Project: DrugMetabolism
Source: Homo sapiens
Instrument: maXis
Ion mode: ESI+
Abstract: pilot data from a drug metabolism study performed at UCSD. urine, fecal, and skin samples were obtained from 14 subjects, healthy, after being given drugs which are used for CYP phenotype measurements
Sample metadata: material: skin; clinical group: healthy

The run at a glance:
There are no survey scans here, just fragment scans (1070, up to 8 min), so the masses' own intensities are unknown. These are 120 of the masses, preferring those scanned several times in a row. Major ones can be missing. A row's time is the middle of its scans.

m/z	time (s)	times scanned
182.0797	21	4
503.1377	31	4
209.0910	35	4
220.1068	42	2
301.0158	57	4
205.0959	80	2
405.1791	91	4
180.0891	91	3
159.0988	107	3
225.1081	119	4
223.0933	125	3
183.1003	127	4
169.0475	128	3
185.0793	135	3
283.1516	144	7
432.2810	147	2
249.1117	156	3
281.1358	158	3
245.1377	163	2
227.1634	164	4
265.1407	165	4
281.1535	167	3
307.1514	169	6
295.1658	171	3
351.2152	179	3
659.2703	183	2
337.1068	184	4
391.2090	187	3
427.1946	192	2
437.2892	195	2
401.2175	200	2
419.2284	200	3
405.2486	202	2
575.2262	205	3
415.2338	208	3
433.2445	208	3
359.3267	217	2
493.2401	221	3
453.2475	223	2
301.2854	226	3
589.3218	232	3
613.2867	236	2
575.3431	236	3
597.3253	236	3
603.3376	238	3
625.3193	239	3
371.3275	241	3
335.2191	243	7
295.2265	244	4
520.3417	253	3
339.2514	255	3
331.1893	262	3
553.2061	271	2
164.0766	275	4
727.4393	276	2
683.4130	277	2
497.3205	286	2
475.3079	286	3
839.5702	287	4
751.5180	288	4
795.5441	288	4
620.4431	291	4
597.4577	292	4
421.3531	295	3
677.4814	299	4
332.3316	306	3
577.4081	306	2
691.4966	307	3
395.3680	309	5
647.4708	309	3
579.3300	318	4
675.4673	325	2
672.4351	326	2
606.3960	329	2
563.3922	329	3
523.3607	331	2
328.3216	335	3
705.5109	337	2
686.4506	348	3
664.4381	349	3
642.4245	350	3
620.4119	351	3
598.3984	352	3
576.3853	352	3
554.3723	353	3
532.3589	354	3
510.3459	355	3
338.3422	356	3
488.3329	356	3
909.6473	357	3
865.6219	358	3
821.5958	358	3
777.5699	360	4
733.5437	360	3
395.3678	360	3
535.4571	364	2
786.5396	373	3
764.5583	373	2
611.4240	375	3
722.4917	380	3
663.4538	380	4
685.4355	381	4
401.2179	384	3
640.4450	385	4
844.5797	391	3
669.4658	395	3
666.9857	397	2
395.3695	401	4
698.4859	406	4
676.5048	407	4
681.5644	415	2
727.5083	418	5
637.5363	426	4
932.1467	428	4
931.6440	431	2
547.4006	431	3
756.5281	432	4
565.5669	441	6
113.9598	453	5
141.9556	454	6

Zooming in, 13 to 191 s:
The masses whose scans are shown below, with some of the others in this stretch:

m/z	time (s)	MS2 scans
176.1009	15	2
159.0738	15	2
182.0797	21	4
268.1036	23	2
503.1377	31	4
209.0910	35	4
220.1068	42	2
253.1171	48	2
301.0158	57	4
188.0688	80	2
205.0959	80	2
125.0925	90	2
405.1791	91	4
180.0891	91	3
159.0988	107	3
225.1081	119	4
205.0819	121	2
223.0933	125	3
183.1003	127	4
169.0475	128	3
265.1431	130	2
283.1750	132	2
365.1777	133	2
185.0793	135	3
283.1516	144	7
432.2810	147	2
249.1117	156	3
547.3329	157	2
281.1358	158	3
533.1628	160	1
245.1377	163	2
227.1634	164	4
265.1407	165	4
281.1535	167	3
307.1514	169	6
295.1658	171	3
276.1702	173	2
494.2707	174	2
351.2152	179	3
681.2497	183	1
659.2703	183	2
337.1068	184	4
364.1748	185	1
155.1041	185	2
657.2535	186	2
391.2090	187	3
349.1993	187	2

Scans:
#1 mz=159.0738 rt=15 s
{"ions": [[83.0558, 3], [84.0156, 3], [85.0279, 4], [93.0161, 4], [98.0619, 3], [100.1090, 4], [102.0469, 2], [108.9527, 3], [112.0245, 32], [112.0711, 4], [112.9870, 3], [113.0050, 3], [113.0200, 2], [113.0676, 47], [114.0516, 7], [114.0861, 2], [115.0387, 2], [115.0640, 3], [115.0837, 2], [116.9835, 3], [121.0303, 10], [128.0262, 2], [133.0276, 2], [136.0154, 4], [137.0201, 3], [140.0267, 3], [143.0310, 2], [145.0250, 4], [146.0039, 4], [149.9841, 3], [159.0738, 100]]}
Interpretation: Precursor loses CH3NO to 114.0516, CH2O2 to 113.0676. No confident formula. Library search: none.

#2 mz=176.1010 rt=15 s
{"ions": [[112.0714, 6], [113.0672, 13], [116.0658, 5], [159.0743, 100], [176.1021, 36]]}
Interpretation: Level 2: Citrulline | C6H13N3O3 | [M+H]+ | NC(=O)NCCCC(N)C(=O)O.
Assigned peaks:
  159.0743 C6H11N2O3+ (loss of NH3)
  176.1021 precursor

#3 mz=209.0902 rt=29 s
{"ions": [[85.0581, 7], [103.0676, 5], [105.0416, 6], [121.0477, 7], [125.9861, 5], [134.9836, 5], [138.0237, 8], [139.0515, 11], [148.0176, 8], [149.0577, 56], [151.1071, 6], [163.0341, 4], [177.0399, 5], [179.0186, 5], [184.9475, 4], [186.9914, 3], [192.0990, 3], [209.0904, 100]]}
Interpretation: C10H13N2O3+; most likely C10H12N2O3 as [M+H]+. No structure assigned. This scan alone may not settle the call.
Assigned peaks:
  149.0577 C9H9O2+ (loss of CH4N2O)
  209.0904 precursor
Structure candidates for C10H12N2O3 [M+H]+, most likely first:
  2,3-dihydro-1,4-benzodioxin-6-ylmethylurea, NC(=O)NCc1ccc2c(c1)OCCO2: 0.12
  not listed: 0.88

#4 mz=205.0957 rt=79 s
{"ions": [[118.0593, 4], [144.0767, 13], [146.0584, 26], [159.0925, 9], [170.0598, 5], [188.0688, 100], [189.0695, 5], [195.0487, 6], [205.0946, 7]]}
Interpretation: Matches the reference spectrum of Tryptophan. Formula C11H12N2O2, ion [M+H]+, structure NC(Cc1c[nH]c2ccccc12)C(=O)O. Could also be O=C(O)CNCc1c[nH]c2ccccc12.
Assigned peaks:
  146.0584 C9H8NO+ (loss of C2H5NO)
  159.0925 C10H11N2+ (loss of CH2O2)
  170.0598 C11H8NO+ (loss of H2O + NH3)
  188.0688 C11H10NO2+ (loss of NH3)
  205.0946 precursor

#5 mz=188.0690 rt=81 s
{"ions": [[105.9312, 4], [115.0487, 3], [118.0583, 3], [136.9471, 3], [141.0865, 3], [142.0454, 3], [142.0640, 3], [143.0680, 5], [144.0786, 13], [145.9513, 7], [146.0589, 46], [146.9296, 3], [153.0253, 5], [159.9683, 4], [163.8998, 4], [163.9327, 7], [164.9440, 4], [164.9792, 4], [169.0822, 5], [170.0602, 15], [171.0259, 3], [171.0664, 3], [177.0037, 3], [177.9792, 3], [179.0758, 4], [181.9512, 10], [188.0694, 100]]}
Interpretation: Appears at about the same time as scan 4, and the two masses fit one molecule, C11H12N2O2, as [M+H]+ there and [M+H-NH3]+ here. That would make the ion C11H10NO2+.
Assigned peaks:
  142.0640 C10H8N+ (loss of CH2O2)
  144.0786 C10H10N+ (loss of CO2)
  146.0589 C9H8NO+ (loss of C2H2O)
  170.0602 C11H8NO+ (loss of H2O)
  188.0694 precursor

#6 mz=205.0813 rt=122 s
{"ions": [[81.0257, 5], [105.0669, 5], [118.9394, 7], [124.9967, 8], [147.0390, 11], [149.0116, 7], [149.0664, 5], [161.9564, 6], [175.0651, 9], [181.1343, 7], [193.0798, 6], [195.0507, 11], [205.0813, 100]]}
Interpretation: Best ion formula, uncertain: C10H14NaO3+. This scan alone may not settle the call.

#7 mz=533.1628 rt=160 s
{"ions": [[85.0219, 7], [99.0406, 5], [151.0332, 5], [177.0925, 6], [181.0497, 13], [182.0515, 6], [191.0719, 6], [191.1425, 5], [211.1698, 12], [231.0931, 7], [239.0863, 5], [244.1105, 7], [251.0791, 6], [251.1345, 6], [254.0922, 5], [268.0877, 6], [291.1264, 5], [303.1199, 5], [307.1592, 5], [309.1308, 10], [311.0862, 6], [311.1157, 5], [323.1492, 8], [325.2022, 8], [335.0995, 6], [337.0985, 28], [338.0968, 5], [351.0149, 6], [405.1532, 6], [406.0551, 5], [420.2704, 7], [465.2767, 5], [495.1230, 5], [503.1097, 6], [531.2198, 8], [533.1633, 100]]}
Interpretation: Best ion formula, uncertain: C24H30NaO12+. This ion alone may not settle the call.

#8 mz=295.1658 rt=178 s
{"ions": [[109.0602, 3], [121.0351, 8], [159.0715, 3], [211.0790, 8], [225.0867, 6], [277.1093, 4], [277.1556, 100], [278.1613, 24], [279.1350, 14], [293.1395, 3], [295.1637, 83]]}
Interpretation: Best ion formula, uncertain: C15H23N2O4+.
Assigned peaks:
  225.0867 C10H13N2O4+ (loss of C5H10)
  277.1556 C15H21N2O3+ (loss of H2O)
  279.1350 C14H19N2O4+ (loss of CH4)
  295.1637 precursor
Structure candidates for C15H22N2O4 [M+H]+, most likely first:
  O=C1C=CC(O)C2C3CCC[N+]4([O-])CCCC(O)(CN12)C34: 0.14
  not listed: 0.86

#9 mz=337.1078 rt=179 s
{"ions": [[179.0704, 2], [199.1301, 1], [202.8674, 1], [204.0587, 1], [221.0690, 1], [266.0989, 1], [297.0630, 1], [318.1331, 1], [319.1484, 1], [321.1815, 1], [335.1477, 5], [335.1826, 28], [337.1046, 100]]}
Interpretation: Best ion formula, uncertain: C18H18NaO5+. This ion alone may not settle the call.

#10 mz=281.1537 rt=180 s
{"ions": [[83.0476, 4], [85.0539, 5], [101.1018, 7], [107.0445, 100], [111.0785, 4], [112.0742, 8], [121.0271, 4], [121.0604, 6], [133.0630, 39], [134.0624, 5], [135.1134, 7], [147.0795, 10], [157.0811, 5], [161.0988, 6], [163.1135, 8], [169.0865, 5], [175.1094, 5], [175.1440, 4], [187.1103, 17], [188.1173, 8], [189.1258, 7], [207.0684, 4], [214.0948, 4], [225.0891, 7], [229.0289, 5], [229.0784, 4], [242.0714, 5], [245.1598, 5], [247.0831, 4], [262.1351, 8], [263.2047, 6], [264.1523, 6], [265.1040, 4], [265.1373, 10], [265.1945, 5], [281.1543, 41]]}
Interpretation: Best ion formula, uncertain: C19H21O2+. Much of the strong signal is not assigned to this ion.

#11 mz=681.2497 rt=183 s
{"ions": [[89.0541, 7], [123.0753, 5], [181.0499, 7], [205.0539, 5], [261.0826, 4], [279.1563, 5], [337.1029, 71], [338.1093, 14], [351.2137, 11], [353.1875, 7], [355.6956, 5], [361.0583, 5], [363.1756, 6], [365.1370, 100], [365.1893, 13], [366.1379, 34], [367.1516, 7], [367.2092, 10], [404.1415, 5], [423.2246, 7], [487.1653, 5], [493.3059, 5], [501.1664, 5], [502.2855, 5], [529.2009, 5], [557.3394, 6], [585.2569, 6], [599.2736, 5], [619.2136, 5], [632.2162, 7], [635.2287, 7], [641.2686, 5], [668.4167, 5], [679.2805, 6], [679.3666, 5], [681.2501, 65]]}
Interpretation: C34H42NaO13+; most likely C34H42O13 as [M+Na]+. No structure assigned. This ion alone may not settle the call.
Assigned peaks:
  181.0499 C9H9O4+
  261.0826 C7H17O10+
  487.1653 C27H28NaO7+
  681.2501 precursor

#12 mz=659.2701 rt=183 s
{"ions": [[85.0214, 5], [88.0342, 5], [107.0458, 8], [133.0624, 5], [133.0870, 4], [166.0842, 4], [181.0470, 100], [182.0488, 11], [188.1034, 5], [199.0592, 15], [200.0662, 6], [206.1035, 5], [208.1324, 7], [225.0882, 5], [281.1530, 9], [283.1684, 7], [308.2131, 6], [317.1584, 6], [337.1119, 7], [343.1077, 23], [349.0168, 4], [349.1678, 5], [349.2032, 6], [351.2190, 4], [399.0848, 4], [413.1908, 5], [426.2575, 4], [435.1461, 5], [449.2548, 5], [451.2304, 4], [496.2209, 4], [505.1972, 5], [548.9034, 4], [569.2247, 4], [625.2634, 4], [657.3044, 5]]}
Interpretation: Elutes with scan 11, and the two masses fit one molecule, C34H42O13, as [M+Na]+ there and [M+H]+ here. So this ion is probably C34H43O13+.
Assigned peaks:
  133.0870 C6H13O3+
  181.0470 C9H9O4+
  199.0592 C9H11O5+
  225.0882 C15H13O2+
  281.1530 C19H21O2+
  283.1684 C19H23O2+
  317.1584 C15H25O7+
  337.1119 C13H21O10+
  343.1077 C26H15O+
  349.0168 C15H9O10+
  413.1908 C24H29O6+
  449.2548 C25H37O7+
  451.2304 C24H35O8+
  569.2247 C27H37O13+ (loss of C7H6)

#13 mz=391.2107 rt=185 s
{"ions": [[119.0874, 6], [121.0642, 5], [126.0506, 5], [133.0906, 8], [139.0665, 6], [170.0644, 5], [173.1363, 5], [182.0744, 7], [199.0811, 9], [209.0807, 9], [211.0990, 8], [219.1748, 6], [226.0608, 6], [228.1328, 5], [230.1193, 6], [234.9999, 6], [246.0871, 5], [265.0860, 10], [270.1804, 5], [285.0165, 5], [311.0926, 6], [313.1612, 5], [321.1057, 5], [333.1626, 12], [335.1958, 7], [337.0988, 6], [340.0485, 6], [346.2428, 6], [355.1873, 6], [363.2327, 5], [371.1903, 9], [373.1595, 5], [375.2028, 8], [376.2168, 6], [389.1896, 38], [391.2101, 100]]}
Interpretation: Best ion formula, uncertain: C20H32NaO6+. This scan alone may not settle the call.

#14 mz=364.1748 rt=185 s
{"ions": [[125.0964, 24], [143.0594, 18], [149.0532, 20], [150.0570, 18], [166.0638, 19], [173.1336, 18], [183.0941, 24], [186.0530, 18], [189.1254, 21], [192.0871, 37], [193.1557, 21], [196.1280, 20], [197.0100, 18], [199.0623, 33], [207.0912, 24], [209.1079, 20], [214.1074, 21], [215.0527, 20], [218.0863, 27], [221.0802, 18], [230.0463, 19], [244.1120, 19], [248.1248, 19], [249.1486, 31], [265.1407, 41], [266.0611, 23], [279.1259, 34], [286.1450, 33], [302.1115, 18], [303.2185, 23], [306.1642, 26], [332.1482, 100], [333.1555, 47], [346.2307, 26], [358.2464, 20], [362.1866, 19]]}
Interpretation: Best ion formula, uncertain: C19H26NO6+. This scan alone may not settle the call.
Assigned peaks:
  125.0964 C8H13O+
  166.0638 C12H8N+
  173.1336 C13H17+
  186.0530 C11H8NO2+
  189.1254 C13H17O+
  192.0871 C7H14NO5+
  214.1074 C10H16NO4+
  215.0527 C9H11O6+
  221.0802 C12H13O4+
  244.1120 C18H14N+
  249.1486 C15H21O3+
  265.1407 C15H21O4+ (loss of C4H5NO2)
  286.1450 C17H20NO3+ (loss of C2H6O3)
  332.1482 C18H22NO5+ (loss of CH4O)

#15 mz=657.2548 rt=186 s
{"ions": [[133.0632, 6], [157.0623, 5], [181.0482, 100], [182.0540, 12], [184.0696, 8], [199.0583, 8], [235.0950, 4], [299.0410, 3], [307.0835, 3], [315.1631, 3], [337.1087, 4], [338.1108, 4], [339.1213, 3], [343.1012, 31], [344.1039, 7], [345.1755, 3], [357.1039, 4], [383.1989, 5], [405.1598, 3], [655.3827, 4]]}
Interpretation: C34H41O13+; most likely C34H40O13 as [M+H]+. No structure assigned.
Assigned peaks:
  133.0632 C9H9O+
  181.0482 C9H9O4+
  199.0583 C9H11O5+
  343.1012 C15H19O9+
  357.1039 C12H21O12+
  383.1989 C27H27O2+
Structure candidates for C34H40O13 [M+H]+, most likely first:
  COc1cc(C(=O)OCC2OC(OC(CCc3ccc(O)cc3)CC(=O)CCc3ccc(O)cc3)C(O)C(O)C2O)cc(OC)c1O (in silico): 0.12
  not listed: 0.88

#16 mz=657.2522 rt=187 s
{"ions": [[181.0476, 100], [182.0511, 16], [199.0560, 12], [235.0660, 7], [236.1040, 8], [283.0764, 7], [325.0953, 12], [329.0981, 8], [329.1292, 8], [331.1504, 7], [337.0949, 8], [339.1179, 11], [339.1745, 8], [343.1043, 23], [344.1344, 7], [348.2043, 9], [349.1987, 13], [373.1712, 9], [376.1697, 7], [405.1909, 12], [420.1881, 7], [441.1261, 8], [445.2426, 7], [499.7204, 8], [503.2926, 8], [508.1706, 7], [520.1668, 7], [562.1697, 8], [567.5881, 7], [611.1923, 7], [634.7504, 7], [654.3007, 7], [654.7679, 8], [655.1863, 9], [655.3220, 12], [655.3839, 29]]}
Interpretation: Best ion formula, uncertain: C34H41O13+. This scan alone may not settle the call.
Assigned peaks:
  181.0476 C9H9O4+
  283.0764 C20H11O2+
  329.1292 C26H17+
  331.1504 C19H23O5+
  337.0949 C9H21O13+
  339.1745 C25H23O+
  343.1043 C15H19O9+
  349.1987 C20H29O5+
  373.1712 C14H29O11+

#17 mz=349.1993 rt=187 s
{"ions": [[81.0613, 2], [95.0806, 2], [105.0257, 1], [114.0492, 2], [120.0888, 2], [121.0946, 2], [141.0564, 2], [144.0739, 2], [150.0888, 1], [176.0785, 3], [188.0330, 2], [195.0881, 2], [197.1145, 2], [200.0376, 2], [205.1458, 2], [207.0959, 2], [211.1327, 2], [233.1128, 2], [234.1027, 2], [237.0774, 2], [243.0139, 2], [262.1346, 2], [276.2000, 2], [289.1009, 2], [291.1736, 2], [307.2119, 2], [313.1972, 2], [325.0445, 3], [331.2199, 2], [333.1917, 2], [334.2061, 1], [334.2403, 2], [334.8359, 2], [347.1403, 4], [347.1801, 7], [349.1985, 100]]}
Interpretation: Composition C20H29O5+; not identified further. This scan alone may not settle the call.

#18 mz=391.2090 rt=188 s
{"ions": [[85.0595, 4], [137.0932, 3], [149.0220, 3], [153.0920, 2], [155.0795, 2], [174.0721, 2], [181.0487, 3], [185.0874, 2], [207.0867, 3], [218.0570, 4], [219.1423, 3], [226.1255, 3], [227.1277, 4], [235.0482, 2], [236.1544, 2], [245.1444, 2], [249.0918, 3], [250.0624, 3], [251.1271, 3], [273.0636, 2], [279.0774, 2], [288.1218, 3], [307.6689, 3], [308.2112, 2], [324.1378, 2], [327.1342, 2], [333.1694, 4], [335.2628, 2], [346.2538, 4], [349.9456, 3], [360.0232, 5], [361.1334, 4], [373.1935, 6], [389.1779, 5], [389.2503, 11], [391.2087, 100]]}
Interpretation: Best ion formula, uncertain: C20H32NaO6+. This scan alone may not settle the call.

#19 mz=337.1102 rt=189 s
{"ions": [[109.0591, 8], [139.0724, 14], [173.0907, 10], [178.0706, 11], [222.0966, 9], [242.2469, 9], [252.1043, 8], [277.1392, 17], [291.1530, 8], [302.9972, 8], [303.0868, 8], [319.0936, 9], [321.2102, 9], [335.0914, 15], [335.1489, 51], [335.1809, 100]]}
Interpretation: Best ion formula, uncertain: C20H17O5+. Possibly formed in the source.

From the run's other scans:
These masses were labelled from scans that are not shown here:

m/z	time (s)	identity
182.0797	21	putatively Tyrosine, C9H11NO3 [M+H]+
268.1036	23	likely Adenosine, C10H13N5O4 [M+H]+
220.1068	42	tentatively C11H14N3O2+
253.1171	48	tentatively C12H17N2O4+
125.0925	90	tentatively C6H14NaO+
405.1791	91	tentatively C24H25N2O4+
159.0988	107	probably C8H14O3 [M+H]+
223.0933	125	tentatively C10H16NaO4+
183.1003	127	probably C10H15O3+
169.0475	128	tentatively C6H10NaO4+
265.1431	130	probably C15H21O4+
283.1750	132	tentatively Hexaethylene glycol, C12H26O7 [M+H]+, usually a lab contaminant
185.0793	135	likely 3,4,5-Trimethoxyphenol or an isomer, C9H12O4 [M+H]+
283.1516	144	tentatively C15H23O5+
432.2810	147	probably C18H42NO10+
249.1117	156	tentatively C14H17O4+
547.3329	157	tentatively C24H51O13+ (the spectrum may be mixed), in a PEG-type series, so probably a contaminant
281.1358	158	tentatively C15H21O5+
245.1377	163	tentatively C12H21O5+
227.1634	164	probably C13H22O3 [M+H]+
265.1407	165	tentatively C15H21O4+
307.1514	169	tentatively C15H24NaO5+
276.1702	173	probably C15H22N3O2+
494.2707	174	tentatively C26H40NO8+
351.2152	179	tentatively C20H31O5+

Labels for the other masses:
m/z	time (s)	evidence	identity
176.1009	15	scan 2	putatively Citrulline, C6H13N3O3 [M+H]+
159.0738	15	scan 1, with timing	probably [M+H-NH3]+ of the molecule that gives 176.1009 (putatively Citrulline)
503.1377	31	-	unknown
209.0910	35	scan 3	probably C10H12N2O3 [M+H]+
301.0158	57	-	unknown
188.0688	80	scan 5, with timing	probably [M+H-NH3]+ of the molecule that gives 205.0959 (putatively Tryptophan or an isomer)
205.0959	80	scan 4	putatively Tryptophan or an isomer, C11H12N2O2 [M+H]+
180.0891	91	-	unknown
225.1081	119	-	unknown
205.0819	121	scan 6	tentatively C10H14NaO3+
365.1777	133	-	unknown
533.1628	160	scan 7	tentatively C24H30NaO12+
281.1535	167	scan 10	tentatively C19H21O2+ (the spectrum may be mixed)
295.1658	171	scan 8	tentatively C15H23N2O4+
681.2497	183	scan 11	probably C34H42O13 [M+Na]+
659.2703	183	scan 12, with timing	probably [M+H]+ of the molecule that gives 681.2497 (C34H42O13)
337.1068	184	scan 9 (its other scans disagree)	tentatively C18H18NaO5+
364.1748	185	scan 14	tentatively C19H26NO6+
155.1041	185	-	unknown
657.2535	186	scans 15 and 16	probably C34H40O13 [M+H]+
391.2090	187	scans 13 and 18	tentatively C20H32NaO6+
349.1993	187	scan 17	probably C20H29O5+

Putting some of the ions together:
- At 15 s, 2 masses probably come from one molecule, putatively Citrulline (C6H13N3O3): 176.1009 [M+H]+ and 159.0738 [M+H-NH3]+.
- At 80 s, 2 masses probably come from one molecule, putatively Tryptophan or an isomer (C11H12N2O2): 205.0959 [M+H]+ and 188.0688 [M+H-NH3]+.
- At 183 s, 2 masses probably come from one molecule, C34H42O13: 681.2497 [M+Na]+ and 659.2703 [M+H]+.